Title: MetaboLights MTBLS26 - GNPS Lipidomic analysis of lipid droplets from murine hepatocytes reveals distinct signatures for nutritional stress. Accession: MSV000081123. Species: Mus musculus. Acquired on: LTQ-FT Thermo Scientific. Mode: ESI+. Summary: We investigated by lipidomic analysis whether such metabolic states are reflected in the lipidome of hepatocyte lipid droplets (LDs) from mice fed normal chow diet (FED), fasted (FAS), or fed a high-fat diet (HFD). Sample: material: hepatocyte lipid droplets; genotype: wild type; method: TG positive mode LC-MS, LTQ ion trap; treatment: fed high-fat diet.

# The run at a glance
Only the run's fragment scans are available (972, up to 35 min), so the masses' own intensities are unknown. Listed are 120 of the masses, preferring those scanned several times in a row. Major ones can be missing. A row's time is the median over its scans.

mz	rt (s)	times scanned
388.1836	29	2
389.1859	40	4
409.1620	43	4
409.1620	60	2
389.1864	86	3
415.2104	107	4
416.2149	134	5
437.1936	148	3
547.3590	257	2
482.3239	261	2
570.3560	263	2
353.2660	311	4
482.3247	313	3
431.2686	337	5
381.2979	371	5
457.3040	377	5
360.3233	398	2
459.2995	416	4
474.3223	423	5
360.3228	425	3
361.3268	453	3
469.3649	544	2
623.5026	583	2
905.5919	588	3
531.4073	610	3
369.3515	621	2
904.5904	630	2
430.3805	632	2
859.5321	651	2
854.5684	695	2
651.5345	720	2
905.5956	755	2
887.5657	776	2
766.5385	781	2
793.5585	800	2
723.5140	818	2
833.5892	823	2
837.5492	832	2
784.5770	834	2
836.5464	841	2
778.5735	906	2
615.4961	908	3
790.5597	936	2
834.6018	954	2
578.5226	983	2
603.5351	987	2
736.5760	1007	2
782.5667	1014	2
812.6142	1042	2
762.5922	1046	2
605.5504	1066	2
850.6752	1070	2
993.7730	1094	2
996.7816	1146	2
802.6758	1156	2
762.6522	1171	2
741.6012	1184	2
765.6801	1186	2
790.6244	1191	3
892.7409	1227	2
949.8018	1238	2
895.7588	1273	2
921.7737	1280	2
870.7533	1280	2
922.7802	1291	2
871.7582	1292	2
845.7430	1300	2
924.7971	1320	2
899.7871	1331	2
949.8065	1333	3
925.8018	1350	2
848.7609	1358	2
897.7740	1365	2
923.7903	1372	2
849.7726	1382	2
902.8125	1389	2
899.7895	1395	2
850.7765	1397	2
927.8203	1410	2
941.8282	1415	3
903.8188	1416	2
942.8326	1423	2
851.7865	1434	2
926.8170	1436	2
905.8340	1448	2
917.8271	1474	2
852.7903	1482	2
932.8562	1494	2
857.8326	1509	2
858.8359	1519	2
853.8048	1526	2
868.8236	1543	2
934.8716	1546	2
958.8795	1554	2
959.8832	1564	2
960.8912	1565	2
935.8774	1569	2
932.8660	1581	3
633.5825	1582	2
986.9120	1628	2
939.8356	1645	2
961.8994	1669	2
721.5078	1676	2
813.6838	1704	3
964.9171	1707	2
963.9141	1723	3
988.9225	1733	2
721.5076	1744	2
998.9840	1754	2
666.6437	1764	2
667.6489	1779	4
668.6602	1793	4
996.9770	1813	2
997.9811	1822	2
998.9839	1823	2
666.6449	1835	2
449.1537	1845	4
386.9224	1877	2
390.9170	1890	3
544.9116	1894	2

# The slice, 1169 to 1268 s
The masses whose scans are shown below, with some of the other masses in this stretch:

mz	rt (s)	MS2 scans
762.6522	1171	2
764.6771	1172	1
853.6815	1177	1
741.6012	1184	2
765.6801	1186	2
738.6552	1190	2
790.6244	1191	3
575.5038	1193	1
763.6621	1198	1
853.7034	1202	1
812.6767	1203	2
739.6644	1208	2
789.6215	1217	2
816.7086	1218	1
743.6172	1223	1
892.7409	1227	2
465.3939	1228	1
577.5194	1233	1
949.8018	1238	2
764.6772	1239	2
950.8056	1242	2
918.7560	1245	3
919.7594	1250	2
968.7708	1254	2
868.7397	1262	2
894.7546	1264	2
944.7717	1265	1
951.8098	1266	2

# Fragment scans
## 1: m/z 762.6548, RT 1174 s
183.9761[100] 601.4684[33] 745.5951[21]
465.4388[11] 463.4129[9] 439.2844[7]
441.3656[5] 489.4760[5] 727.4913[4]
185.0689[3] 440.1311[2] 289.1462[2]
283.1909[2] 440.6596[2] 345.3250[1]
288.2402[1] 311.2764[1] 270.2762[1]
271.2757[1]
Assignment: Best ion formula, uncertain: C47H88NO6+. A better scan would help confirm this. Much of the strong signal is not assigned to this ion.

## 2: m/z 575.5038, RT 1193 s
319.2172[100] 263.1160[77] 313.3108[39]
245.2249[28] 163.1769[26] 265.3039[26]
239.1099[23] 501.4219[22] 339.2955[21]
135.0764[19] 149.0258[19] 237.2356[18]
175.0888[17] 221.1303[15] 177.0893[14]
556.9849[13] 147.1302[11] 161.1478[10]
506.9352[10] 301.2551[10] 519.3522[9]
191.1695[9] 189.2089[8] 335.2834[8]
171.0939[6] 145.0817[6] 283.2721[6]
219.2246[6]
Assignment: Best ion formula, uncertain: C37H67O4+. Much of the strong signal is not assigned to this ion.

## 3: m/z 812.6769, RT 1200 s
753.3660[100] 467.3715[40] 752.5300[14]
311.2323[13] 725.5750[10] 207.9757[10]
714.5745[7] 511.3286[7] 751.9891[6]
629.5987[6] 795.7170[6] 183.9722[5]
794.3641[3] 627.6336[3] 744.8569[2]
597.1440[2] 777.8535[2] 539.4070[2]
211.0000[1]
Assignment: Best ion formula, uncertain: C51H90NO6+. A better scan would help confirm this. Much of the strong signal is not assigned to this ion.

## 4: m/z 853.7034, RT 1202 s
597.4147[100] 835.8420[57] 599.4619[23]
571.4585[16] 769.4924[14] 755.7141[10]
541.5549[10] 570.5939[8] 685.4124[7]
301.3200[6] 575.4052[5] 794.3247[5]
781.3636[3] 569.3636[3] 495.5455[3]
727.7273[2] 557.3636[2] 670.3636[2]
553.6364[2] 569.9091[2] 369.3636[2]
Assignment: Best ion formula, uncertain: C53H93N2O6+. Another ion of the same compound would help confirm this. Confidence 0.59.
Fragment ions:
599.4619: C38H63O5+
597.4147: C37H57O6+
575.4052: C33H55N2O6+
570.5939: C40H76N+
541.5549: C35H73O3+
301.3200: C18H41N2O+

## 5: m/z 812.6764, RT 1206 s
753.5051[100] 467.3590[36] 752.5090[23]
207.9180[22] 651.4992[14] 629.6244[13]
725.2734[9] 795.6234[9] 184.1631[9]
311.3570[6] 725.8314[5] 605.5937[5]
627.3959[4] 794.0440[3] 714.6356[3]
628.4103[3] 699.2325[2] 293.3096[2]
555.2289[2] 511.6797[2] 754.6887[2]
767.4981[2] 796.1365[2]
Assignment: Best ion formula, uncertain: C49H91NNaO6+. Another ion of the same compound would help confirm this. Much of the strong signal is not assigned to this ion.

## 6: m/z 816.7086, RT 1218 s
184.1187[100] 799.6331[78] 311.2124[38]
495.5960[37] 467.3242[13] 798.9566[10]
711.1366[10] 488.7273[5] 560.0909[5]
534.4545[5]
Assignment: Best ion formula, uncertain: C51H94NO6+. A better scan would help confirm this. Much of the strong signal is not assigned to this ion.

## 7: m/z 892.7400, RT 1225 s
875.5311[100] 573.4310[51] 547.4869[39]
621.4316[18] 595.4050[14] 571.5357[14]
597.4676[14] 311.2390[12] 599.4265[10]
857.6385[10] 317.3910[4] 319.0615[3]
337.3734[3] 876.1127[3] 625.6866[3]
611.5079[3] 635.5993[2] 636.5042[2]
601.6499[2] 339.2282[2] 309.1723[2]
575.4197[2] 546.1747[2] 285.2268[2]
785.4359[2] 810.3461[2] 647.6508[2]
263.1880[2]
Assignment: Best ion formula, uncertain: C57H98NO6+. Much of the strong signal is not assigned to this ion.

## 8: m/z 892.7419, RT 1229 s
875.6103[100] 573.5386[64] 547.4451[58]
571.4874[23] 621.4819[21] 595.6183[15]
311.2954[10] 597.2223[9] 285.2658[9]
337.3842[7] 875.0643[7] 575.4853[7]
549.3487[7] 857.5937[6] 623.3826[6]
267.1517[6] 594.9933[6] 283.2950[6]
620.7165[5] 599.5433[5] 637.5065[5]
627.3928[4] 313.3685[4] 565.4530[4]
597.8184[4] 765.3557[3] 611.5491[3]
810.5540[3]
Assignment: Best ion formula, uncertain: C57H98NO6+. Much of the strong signal is not assigned to this ion.

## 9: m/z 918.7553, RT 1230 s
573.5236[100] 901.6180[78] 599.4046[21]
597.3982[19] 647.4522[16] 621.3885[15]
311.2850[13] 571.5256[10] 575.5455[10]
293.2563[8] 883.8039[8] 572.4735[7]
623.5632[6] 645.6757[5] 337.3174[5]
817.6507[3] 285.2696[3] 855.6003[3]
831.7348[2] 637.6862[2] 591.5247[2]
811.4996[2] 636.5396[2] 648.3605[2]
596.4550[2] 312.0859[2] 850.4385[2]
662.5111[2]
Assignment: Best ion formula, uncertain: C59H100NO6+.
Fragment ions:
623.5632: C39H75O5+
575.5455: C38H71O3+
573.5236: C38H69O3+

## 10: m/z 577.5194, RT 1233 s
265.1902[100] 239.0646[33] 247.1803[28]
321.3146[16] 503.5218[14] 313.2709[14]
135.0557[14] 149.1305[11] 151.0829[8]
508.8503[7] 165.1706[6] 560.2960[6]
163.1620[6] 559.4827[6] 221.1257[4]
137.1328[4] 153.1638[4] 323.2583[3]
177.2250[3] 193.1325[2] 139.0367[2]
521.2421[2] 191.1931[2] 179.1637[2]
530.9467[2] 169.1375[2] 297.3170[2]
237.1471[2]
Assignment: Best ion formula, uncertain: C37H69O4+. Much of the strong signal is not assigned to this ion.

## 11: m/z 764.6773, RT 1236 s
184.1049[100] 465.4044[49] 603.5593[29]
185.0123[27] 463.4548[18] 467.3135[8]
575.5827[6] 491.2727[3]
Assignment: Best ion formula, uncertain: C47H90NO6+. A better scan would help confirm this.

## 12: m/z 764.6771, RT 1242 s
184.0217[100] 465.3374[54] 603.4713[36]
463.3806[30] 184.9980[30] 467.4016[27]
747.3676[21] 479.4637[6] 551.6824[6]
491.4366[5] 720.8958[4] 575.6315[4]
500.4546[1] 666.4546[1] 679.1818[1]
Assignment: Best ion formula, uncertain: C47H90NO6+. Much of the strong signal is not assigned to this ion.

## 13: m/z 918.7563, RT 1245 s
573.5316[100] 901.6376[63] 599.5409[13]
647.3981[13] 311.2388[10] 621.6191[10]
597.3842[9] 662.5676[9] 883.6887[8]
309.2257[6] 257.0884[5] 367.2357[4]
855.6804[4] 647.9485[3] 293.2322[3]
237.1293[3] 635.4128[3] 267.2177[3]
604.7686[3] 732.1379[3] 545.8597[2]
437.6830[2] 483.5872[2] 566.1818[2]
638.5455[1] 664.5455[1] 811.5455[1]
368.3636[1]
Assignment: Best ion formula, uncertain: C59H100NO6+. Confidence 0.81. Likely class: Glycerolipids.
Fragment ions:
662.5676: C41H76NO5+
621.6191: C41H81O3+
599.5409: C40H71O3+
311.2388: C22H31O+
309.2257: C15H33O6+

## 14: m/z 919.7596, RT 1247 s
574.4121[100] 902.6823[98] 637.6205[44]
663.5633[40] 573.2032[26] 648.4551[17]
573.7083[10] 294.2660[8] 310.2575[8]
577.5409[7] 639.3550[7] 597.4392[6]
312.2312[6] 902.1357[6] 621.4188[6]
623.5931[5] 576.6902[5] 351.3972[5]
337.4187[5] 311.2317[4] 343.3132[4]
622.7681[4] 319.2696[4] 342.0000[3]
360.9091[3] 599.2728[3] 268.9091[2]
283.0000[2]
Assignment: Best ion formula, uncertain: C59H100NO6+. The selected precursor is its M+1 isotope peak. Confidence 0.79.

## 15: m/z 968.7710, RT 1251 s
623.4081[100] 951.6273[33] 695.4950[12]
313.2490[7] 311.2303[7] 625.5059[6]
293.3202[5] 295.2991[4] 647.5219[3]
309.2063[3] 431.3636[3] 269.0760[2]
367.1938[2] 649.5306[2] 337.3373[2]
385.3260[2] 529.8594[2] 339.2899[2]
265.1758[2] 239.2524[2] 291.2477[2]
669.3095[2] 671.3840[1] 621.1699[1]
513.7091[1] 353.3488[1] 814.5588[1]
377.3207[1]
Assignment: Best ion formula, uncertain: C63H102NO6+. Much of the strong signal is not assigned to this ion.

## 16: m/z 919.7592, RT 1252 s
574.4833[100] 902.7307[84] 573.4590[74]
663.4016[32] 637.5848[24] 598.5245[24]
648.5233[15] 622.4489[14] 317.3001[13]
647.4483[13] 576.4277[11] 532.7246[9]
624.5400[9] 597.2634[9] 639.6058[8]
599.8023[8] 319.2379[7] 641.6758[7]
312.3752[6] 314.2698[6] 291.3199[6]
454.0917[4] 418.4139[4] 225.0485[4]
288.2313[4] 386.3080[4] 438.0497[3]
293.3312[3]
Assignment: Best ion formula, uncertain: C59H100NO6+. The selected precursor is its M+1 isotope peak. Confidence 0.67.

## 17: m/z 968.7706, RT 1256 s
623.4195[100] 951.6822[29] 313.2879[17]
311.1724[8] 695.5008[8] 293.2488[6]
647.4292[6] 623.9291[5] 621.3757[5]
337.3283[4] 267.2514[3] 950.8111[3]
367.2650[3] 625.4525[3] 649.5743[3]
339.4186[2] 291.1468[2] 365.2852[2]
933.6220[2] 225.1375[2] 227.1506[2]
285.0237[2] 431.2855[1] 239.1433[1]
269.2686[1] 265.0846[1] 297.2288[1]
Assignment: Best ion formula, uncertain: C63H102NO6+. Confidence 0.57.
Fragment ions:
695.5008: C47H67O4+
647.4292: C41H59O6+
313.2879: C23H37+
293.2488: C19H33O2+

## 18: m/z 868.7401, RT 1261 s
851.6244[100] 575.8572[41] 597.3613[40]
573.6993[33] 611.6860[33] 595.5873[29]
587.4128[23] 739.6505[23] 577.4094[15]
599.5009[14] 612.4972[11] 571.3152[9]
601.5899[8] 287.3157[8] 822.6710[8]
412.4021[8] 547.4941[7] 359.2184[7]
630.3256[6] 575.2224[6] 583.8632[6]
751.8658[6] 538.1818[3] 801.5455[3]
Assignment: Best ion formula, uncertain: C55H98NO6+. Much of the strong signal is not assigned to this ion.

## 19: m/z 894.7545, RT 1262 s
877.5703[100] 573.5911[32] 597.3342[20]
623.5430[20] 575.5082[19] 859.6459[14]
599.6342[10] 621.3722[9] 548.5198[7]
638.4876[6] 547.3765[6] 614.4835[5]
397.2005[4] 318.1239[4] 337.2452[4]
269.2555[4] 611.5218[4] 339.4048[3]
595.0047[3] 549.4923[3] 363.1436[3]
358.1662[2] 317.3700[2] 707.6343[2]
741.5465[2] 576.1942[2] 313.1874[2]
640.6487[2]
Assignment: Best ion formula, uncertain: C57H100NO6+. Much of the strong signal is not assigned to this ion.

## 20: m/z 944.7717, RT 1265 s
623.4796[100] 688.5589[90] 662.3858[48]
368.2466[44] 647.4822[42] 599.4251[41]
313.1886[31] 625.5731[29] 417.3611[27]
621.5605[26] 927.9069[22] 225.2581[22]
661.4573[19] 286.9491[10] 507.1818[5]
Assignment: Best ion formula, uncertain: C61H102NO6+. A better scan would help confirm this. Confidence 0.72.
Fragment ions:
621.5605: C43H73O2+
599.4251: C37H59O6+
368.2466: C20H34NO5+
225.2581: C16H33+

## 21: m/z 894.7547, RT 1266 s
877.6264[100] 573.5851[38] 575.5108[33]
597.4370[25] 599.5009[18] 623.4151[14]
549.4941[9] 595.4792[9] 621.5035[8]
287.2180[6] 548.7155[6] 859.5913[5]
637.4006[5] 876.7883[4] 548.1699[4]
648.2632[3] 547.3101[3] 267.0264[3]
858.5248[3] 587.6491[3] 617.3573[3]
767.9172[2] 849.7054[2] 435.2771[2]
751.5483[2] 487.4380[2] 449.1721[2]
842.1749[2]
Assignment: Best ion formula, uncertain: C57H100NO6+. Much of the strong signal is not assigned to this ion.

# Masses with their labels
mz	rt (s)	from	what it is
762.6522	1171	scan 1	tentatively C47H88NO6+ (the spectrum may be mixed)
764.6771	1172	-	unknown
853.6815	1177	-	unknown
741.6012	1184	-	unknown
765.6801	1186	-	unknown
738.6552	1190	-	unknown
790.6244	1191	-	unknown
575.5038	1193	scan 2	tentatively C37H67O4+ (the spectrum may be mixed)
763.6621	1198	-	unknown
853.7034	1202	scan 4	tentatively C53H93N2O6+
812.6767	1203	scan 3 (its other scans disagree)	tentatively C51H90NO6+ (the spectrum may be mixed)
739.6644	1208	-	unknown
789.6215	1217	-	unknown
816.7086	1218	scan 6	tentatively C51H94NO6+ (the spectrum may be mixed)
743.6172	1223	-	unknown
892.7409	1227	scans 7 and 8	tentatively C57H98NO6+ (the spectrum may be mixed)
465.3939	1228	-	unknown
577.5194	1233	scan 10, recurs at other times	tentatively C37H69O4+ (the spectrum may be mixed) (perhaps background, or a peak's tail)
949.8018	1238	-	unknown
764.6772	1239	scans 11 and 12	tentatively C47H90NO6+
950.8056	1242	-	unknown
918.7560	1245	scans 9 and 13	tentatively C59H100NO6+
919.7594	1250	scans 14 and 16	perhaps an isotope peak of C59H100NO6+
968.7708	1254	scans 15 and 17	tentatively C63H102NO6+ (the spectrum may be mixed)
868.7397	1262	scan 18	tentatively C55H98NO6+ (the spectrum may be mixed)
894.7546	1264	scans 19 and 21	tentatively C57H100NO6+ (the spectrum may be mixed)
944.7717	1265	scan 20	tentatively C61H102NO6+
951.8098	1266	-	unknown